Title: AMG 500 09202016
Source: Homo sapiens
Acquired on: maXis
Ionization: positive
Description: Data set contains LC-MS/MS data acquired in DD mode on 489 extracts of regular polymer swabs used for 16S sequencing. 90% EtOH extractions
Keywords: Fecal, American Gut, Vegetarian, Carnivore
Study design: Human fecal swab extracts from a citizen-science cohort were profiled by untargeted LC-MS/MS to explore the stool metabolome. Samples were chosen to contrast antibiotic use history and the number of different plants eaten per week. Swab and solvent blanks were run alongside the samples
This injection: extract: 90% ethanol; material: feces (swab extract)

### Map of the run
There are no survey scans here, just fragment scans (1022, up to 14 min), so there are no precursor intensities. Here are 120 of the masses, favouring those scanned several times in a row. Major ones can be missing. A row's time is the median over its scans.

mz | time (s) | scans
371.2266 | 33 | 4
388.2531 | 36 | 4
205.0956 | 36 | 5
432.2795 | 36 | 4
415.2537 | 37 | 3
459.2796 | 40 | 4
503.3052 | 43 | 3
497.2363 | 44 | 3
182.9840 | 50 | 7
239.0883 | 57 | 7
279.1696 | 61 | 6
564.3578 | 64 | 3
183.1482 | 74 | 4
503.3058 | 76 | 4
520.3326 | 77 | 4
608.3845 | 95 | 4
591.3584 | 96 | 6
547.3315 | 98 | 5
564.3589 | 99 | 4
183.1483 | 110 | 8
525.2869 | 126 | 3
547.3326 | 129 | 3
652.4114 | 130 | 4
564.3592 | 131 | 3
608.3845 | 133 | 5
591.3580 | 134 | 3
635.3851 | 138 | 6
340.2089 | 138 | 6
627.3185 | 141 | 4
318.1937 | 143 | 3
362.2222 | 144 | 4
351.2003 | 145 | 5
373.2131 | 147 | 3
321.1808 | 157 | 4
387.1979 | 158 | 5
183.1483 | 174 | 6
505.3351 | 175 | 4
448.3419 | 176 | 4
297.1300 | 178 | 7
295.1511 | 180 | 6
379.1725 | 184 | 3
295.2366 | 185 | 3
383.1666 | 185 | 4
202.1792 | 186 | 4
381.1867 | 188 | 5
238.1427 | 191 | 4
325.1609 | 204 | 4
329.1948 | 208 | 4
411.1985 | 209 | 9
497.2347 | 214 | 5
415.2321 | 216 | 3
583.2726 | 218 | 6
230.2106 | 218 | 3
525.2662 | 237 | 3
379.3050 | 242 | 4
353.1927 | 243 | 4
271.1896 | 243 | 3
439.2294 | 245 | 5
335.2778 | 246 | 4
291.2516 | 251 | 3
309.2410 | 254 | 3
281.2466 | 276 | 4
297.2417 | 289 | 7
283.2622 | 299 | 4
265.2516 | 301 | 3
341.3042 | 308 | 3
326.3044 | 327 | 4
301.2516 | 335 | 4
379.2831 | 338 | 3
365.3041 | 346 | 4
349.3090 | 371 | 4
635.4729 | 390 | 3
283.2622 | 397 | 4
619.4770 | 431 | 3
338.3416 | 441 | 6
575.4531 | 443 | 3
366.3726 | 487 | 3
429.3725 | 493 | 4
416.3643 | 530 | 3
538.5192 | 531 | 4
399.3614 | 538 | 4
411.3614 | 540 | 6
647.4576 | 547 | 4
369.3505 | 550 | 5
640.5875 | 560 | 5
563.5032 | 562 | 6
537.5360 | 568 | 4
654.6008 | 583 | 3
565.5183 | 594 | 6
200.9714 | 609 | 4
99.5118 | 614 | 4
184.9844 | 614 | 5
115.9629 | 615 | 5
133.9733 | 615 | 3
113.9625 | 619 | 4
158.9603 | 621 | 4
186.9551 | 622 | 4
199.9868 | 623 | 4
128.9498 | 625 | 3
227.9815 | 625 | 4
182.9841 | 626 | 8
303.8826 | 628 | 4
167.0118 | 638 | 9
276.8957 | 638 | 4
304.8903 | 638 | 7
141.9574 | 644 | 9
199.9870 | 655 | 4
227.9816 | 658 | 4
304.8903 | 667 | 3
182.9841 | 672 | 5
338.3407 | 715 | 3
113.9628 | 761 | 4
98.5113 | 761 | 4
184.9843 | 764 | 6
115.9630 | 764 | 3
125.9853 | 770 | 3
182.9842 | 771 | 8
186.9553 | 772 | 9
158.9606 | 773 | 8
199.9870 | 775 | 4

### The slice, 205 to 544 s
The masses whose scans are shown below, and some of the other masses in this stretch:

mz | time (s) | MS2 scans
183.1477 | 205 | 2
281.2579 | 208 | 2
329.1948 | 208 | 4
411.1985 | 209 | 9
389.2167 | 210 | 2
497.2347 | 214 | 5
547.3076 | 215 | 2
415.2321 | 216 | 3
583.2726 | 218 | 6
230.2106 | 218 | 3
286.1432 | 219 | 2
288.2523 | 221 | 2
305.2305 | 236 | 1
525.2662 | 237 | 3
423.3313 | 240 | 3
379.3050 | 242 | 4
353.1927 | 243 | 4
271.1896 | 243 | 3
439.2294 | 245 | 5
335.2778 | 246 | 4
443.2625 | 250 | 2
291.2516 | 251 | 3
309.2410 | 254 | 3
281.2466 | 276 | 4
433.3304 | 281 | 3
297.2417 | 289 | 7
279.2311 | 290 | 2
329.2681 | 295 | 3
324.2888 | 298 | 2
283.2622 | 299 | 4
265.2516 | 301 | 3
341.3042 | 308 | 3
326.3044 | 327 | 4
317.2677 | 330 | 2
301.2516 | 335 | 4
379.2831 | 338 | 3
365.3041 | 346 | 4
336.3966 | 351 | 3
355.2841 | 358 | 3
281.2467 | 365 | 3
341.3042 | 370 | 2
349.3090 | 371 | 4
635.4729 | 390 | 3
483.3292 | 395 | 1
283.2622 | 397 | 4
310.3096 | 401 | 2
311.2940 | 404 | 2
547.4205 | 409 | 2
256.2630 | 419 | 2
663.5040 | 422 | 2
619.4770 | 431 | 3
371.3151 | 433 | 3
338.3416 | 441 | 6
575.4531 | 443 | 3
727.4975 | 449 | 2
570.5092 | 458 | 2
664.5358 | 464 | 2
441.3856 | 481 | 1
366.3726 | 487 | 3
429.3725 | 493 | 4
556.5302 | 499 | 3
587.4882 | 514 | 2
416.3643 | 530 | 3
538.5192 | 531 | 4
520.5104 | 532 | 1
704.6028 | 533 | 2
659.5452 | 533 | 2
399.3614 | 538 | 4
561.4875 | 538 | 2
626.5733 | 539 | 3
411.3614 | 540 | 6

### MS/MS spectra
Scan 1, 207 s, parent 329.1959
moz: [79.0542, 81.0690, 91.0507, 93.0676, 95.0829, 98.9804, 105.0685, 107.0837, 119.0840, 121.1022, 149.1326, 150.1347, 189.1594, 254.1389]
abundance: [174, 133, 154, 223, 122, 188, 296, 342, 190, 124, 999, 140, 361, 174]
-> The ion is C17H29O6+. A better scan would help confirm this.

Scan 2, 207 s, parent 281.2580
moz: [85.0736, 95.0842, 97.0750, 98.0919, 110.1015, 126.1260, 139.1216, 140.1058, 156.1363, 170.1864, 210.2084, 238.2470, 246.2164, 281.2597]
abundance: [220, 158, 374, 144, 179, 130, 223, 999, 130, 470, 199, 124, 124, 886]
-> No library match. Formula: undetermined. Small ions: 140.1058 C8H14NO+, 139.1216 C8H15N2+, 97.0750 C5H9N2+, 95.0842 C7H11+.

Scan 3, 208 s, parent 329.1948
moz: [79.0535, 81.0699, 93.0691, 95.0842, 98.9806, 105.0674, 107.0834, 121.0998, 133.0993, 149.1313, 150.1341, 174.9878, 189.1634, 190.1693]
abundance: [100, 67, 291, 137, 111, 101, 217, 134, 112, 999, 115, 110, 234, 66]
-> Likely formula C17H28O6 ([M+H]+, ion C17H29O6+). A better scan would help confirm this.
Peaks: 149.1313 = C11H17+ | 133.0993 = C10H13+ | 121.0998 = C9H13+ | 95.0842 = C7H11+ | 93.0691 = C7H9+ | 81.0699 = C6H9+ | 79.0535 = C6H7+

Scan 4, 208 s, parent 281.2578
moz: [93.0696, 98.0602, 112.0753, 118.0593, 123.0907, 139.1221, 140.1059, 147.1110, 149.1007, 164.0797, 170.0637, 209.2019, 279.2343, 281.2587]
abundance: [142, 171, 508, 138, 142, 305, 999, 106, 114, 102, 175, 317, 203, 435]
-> Likely formula C17H32N2O ([M+H]+, ion C17H33N2O+). A better scan would help confirm this.
Peaks: 281.2587 = C17H33N2O+ (precursor) | 140.1059 = C8H14NO+ | 139.1221 = C8H15N2+ | 123.0907 = C7H11N2+ | 112.0753 = C6H10NO+ | 98.0602 = C5H8NO+ | 93.0696 = C7H9+

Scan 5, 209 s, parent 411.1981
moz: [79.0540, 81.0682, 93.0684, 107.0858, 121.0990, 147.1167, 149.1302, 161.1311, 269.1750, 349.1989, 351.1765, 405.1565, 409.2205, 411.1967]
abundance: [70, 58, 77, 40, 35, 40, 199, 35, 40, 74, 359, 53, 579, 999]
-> The ion is C19H32NaO8+. A better scan would help confirm this.

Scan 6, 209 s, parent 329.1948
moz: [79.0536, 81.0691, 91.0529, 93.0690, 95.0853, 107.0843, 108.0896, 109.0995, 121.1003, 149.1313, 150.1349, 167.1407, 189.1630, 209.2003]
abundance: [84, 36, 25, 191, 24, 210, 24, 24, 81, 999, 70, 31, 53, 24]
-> Likely formula C17H28O6 ([M+H]+, ion C17H29O6+). Class: Carboxylic acids and derivatives.
Peaks: 189.1630 = C14H21+ | 149.1313 = C11H17+ | 121.1003 = C9H13+ | 107.0843 = C8H11+ | 93.0690 = C7H9+ | 79.0536 = C6H7+

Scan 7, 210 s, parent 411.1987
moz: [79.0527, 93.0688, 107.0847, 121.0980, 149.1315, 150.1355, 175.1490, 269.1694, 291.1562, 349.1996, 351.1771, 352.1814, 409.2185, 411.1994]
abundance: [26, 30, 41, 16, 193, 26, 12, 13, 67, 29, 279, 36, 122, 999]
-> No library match. Formula: undetermined. Small ions: 149.1315 C11H17+, 107.0847 C8H11+, 93.0688 C7H9+.

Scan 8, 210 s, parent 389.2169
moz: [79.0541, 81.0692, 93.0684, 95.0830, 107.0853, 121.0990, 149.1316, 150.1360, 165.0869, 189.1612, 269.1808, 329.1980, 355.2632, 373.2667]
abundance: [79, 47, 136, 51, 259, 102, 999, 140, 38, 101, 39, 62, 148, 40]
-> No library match. Formula candidates: C19H33O8+, score 0.22. Small ions: 149.1316 C11H17+, 107.0853 C8H11+, 79.0541 C6H7+.

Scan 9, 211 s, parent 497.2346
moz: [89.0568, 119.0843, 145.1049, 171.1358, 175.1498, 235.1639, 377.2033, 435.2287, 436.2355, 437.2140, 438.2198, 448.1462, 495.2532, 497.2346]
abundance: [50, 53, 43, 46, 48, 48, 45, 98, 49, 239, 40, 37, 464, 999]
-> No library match. Formula: undetermined. Small ions: 119.0843 C9H11+.

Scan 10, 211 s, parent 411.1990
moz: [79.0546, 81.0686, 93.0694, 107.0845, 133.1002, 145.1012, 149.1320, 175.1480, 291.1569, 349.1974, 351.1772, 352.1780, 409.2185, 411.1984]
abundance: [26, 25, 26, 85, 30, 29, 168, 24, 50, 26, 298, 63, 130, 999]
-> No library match. Formula: undetermined. Small ions: 133.1002 C10H13+, 107.0845 C8H11+, 93.0694 C7H9+.

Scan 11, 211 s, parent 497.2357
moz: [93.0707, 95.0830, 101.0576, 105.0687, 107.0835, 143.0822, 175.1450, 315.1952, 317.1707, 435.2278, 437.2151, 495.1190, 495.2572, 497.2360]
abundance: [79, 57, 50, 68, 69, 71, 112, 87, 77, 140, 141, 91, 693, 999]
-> Ion formula probably C25H37O10+. A better scan would help confirm this.

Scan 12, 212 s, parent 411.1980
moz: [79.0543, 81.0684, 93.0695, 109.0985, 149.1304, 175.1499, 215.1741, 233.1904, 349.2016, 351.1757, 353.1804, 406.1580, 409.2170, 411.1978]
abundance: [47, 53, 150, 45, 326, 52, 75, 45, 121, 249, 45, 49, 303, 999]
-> Ion formula probably C19H32NaO8+.

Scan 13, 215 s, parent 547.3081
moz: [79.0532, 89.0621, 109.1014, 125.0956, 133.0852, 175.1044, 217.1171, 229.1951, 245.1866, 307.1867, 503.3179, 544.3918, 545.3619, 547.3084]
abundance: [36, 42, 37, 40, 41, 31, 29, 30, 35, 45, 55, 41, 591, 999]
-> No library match. Formula: undetermined. Small ions: 133.0852 C6H13O3+, 125.0956 C8H13O+, 79.0532 C6H7+.

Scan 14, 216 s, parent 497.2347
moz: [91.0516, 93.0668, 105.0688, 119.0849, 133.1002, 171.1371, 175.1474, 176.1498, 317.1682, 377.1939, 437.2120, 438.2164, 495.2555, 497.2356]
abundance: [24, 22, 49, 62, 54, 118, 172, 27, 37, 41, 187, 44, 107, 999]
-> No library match. Formula: undetermined. Precursor loses C2H4O2 to 437.2120. Small ions: 171.1371 C10H19O2+, 133.1002 C10H13+, 119.0849 C9H11+, 105.0688 C8H9+.

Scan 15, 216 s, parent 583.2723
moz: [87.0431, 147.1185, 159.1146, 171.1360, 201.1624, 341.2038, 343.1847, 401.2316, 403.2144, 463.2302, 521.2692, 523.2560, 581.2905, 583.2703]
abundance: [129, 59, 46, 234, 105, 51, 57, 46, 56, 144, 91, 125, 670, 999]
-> Ion formula probably C27H44NaO12+. A better scan would help confirm this.

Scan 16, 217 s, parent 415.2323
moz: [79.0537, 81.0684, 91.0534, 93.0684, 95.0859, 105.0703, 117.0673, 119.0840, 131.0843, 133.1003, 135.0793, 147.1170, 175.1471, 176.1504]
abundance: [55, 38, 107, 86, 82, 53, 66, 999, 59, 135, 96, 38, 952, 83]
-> Likely formula C21H34O8 ([M+H]+, ion C21H35O8+).
Ranked candidates for C21H34O8 [M+H]+: CC(=O)OC(C)C=CC1=C(C)CC(OC2OC(CO)C(O)C(O)C2O)CC1(C)C (in silico), p=11% | something else, p=89%
Peaks: 175.1471 = C13H19+ | 135.0793 = C9H11O+ | 133.1003 = C10H13+ | 131.0843 = C10H11+ | 119.0840 = C9H11+ | 93.0684 = C7H9+ | 91.0534 = C7H7+ | 79.0537 = C6H7+

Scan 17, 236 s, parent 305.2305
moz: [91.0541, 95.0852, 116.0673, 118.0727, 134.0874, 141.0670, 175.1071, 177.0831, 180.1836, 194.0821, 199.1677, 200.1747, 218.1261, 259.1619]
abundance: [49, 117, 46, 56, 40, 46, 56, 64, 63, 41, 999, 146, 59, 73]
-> Likely formula C16H32O5 ([M+H]+, ion C16H33O5+). A better scan would help confirm this.
Ranked candidates for C16H32O5 [M+H]+: 2-[2-(2-hydroxyethoxy)ethoxy]ethyl decanoate, CCCCCCCCCC(=O)OCCOCCOCCO, p=32% | something else, p=68%
Peaks: 199.1677 = C12H23O2+ | 95.0852 = C7H11+ | 91.0541 = C7H7+

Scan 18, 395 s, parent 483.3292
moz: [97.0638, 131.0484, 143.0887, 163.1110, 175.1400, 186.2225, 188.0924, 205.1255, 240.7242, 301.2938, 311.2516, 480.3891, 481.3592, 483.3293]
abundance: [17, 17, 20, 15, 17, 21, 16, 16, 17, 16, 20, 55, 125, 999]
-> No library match. Formula: undetermined. Small ions: 163.1110 C11H15O+, 97.0638 C6H9O+.

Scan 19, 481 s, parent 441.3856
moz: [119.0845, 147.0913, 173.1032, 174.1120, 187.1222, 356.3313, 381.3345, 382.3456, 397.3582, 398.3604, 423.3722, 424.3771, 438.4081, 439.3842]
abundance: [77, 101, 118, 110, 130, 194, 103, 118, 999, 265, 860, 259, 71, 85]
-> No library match. Formula candidates: C26H53N2OS+, score 0.68. Top candidate: [M+H]+ of C26H52N2OS. If C26H53N2OS+: assigned product ions: 423.3722 C26H51N2S+, 397.3582 C24H49N2S+, 356.3313 C22H46NS+, 119.0845 C9H11+. Precursor loses H2O to 423.3722.

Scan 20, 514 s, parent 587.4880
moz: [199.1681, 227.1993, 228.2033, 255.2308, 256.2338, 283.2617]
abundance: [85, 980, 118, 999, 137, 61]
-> Ion formula probably C34H67O7+.
Peaks: 283.2617 = C18H35O2+ | 255.2308 = C16H31O2+ | 227.1993 = C14H27O2+ | 199.1681 = C12H23O2+

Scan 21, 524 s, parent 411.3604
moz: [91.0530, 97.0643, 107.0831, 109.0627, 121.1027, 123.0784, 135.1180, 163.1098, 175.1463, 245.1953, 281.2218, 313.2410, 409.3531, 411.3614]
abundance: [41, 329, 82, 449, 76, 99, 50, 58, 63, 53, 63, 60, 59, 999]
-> Ion formula probably C29H47O+. A better scan would help confirm this.

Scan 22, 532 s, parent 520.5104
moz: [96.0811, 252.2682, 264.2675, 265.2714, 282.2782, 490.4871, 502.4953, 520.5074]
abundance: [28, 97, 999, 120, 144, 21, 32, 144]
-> Likely the lipid Cer 34:1;O2 (C34H67NO3, [M+H-H2O]+).
Peaks: 520.5074 = C34H66NO2+ (precursor) | 264.2675 = C18H34N+

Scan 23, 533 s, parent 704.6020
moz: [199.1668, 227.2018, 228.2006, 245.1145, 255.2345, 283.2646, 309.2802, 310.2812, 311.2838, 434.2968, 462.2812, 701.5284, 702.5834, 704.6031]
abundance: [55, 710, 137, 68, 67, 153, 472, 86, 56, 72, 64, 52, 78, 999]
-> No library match. Formula: undetermined.

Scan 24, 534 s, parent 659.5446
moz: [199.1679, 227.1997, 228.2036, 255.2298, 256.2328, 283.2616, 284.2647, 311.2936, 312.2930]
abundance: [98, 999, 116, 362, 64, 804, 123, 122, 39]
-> Ion formula probably C38H75O8+. Another ion of the same compound would help confirm this.
Peaks: 283.2616 = C18H35O2+ | 255.2298 = C16H31O2+ | 227.1997 = C14H27O2+ | 199.1679 = C12H23O2+

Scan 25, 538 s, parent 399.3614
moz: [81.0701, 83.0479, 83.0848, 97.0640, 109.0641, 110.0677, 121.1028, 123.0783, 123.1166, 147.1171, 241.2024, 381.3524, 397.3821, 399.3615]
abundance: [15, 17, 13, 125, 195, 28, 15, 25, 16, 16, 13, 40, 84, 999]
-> Likely formula C28H46O ([M+H]+, ion C28H47O+). A better scan would help confirm this.
Ranked candidates for C28H46O [M+H]+: CCC(C)CCCC(C)C1CCC2C3CCC4=CC(=O)CCC4(C)C3CCC12C, p=28% | campest-4-en-3-one, CC(C)C(C)CCC(C)C1CCC2C3CCC4=CC(=O)CCC4(C)C3CCC12C, p=13% | CCC(CCCC1CCC2C3CCC4=CC(=O)CCC4(C)C3CCC12C)C(C)C, p=5% | CCC(CCCC(C)C)C1CCC2C3CCC4=CC(=O)CCC4(C)C3CCC12C, p=5% | CC(C)CCCC(C)C1CCC2C3C(C)CC4=CC(=O)CCC4(C)C3CCC12C, p=4% | something else, p=45%
Peaks: 399.3615 = C28H47O+ (precursor) | 123.1166 = C9H15+ | 109.0641 = C7H9O+ | 97.0640 = C6H9O+ | 83.0848 = C6H11+ | 83.0479 = C5H7O+ | 81.0701 = C6H9+

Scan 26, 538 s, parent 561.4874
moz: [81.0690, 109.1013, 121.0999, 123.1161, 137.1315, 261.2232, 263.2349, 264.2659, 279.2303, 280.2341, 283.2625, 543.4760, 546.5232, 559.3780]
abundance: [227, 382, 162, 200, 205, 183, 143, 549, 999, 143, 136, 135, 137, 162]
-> Ion formula probably C36H65O4+. A better scan would help confirm this.
Peaks: 279.2303 = C18H31O2+ | 263.2349 = C18H31O+ | 137.1315 = C10H17+ | 123.1161 = C9H15+ | 121.0999 = C9H13+ | 109.1013 = C8H13+ | 81.0690 = C6H9+

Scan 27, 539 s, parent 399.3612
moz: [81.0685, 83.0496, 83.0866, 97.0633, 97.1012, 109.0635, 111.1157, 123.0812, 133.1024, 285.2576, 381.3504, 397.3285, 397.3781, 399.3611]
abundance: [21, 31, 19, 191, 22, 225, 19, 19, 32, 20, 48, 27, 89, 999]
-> Likely formula C28H46O ([M+H]+, ion C28H47O+). Class: Steroids and steroid derivatives.
Ranked candidates for C28H46O [M+H]+: CCC(C)CCCC(C)C1CCC2C3CCC4=CC(=O)CCC4(C)C3CCC12C, p=21% | campest-4-en-3-one, CC(C)C(C)CCC(C)C1CCC2C3CCC4=CC(=O)CCC4(C)C3CCC12C, p=16% | CCC(CCCC(C)C)C1CCC2C3CCC4=CC(=O)CCC4(C)C3CCC12C, p=3% | something else, p=60%
Peaks: 399.3611 = C28H47O+ (precursor) | 111.1157 = C8H15+ | 109.0635 = C7H9O+ | 97.1012 = C7H13+ | 97.0633 = C6H9O+ | 81.0685 = C6H9+

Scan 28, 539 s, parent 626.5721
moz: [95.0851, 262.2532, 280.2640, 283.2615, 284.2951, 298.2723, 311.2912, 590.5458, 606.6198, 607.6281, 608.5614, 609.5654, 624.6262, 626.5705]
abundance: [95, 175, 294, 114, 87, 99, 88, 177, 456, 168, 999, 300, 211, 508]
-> Ion formula probably C38H76NO5+. A better scan would help confirm this.

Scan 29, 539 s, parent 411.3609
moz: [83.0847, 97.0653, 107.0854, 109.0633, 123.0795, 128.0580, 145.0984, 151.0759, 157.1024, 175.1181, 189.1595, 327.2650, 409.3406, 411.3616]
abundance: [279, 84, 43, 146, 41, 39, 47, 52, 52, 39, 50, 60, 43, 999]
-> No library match. Formula: undetermined. Small ions: 123.0795 C8H11O+, 83.0847 C6H11+.

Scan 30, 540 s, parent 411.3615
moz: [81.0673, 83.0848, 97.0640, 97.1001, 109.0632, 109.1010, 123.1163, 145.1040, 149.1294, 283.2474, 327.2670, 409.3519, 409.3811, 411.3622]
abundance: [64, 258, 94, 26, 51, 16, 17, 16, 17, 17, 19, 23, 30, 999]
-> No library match. Formula candidates: C29H47O+, score 0.88. If C29H47O+: fragment formulas: 327.2670 C23H35O+, 123.1163 C9H15+, 109.1010 C8H13+, 109.0632 C7H9O+, 97.1001 C7H13+, 97.0640 C6H9O+, 83.0848 C6H11+.

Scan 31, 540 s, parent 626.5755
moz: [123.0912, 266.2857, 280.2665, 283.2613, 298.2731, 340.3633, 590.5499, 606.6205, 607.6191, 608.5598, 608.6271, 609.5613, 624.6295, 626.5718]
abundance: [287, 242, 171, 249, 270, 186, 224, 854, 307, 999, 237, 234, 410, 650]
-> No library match. Formula: undetermined. Precursor loses 2 H2O to 590.5499. Small ions: 123.0912 C7H11N2+.

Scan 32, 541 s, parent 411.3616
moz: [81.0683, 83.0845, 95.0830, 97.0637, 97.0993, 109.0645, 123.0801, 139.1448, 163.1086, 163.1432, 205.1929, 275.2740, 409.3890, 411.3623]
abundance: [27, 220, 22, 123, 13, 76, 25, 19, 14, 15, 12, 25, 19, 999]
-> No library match. Formula candidates: C29H47O+, score 0.85. If C29H47O+: fragment formulas: 205.1929 C15H25+, 123.0801 C8H11O+, 109.0645 C7H9O+, 97.0637 C6H9O+, 83.0845 C6H11+, 81.0683 C6H9+.

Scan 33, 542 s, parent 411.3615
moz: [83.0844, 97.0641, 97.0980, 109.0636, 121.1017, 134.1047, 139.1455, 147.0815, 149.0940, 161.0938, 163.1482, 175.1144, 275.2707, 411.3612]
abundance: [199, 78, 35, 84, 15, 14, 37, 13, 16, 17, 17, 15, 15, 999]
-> Ion formula probably C29H47O+. A better scan would help confirm this.
Ranked candidates for C29H46O [M+H]+: Stigmasta-4,22-dien-3-one, CCC(C=CC(C)C1CCC2C3CCC4=CC(=O)CCC4(C)C3CCC12C)C(C)C, p=15% | CC=C(CCC(C)C1CCC2C3CC=C4CC(=O)CCC4(C)C3CCC12C)C(C)C, p=5% | CC(C)=C(C)CCC(C)C1CCC2C3C(C)CC4=CC(=O)CCC4(C)C3CCC12C, p=5% | Stigmasta-4,25-dien-3-one, C=C(C)C(CC)CCC(C)C1CCC2C3CCC4=CC(=O)CCC4(C)C3CCC12C, p=3% | CCC(CCC(C)C1CCC2C3CC=C4CC(=O)CCC4(C)C3CCC12C)=C(C)C, p=3% | something else, p=69%
Peaks: 411.3612 = C29H47O+ (precursor) | 275.2707 = C20H35+ | 149.0940 = C10H13O+ | 109.0636 = C7H9O+ | 97.0641 = C6H9O+ | 83.0844 = C6H11+

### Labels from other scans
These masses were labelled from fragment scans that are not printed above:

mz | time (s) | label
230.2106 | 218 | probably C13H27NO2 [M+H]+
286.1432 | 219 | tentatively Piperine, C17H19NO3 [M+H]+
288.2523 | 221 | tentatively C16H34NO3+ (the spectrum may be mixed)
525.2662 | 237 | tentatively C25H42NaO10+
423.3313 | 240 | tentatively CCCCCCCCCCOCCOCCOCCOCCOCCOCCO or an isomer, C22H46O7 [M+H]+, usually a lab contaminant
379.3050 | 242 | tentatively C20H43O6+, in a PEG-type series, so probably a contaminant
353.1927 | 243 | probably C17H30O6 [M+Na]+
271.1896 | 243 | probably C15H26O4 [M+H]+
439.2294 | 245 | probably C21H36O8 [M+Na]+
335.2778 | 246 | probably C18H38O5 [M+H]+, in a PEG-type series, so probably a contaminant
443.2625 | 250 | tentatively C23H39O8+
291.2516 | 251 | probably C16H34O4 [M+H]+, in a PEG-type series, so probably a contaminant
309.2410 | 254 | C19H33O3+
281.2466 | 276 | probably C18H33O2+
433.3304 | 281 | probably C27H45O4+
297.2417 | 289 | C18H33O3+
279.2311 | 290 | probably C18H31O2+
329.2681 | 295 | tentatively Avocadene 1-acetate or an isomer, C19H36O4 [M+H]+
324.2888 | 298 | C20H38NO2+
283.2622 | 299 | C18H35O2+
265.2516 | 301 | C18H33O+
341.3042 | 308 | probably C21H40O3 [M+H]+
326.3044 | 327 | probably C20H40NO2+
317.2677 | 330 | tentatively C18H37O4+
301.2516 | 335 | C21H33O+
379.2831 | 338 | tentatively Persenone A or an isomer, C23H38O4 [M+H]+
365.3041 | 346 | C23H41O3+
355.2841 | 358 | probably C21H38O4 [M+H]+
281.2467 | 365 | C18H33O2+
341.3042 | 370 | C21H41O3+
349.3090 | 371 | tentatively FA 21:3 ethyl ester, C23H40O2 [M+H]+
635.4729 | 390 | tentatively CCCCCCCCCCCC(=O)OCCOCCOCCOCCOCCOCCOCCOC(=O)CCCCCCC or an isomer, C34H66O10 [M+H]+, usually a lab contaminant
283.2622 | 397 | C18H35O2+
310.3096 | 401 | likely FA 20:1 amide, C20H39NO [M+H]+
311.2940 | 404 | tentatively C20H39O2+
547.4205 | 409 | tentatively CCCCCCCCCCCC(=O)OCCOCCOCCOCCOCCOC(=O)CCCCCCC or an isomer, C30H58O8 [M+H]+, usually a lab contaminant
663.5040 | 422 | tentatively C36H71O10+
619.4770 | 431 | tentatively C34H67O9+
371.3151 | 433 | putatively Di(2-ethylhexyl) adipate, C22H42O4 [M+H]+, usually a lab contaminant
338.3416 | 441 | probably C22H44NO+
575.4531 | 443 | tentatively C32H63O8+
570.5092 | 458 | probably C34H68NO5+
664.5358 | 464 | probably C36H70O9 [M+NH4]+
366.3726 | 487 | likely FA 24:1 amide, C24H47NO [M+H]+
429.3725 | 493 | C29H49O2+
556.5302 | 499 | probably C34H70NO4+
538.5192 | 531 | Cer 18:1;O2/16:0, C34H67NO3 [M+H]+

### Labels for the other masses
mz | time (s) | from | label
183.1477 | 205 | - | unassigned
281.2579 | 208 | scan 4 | probably C17H32N2O [M+H]+
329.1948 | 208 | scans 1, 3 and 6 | probably C17H28O6 [M+H]+
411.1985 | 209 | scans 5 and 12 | probably C19H32NaO8+
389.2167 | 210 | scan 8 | unassigned
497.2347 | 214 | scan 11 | tentatively C25H37O10+
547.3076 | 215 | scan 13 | unassigned
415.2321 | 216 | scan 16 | probably C21H34O8 [M+H]+
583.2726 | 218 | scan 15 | tentatively C27H44NaO12+
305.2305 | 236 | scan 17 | probably C16H32O5 [M+H]+
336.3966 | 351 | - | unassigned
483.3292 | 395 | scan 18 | unassigned
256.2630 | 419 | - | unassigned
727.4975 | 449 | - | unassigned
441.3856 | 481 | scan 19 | unassigned
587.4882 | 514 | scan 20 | tentatively C34H67O7+
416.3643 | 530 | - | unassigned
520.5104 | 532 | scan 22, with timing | probably [M+H-H2O]+ of the molecule that gives 538.5192 (Cer 18:1;O2/16:0)
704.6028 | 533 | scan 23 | unassigned
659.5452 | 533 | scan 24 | tentatively C38H75O8+
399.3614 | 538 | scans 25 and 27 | probably C28H46O [M+H]+
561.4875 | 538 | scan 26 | tentatively C36H65O4+
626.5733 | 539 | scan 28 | tentatively C38H76NO5+
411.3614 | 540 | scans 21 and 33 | tentatively C29H47O+

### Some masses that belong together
- At 531 s, 2 masses probably come from one molecule, Cer 18:1;O2/16:0 (C34H67NO3): 538.5192 [M+H]+ and 520.5104 [M+H-H2O]+.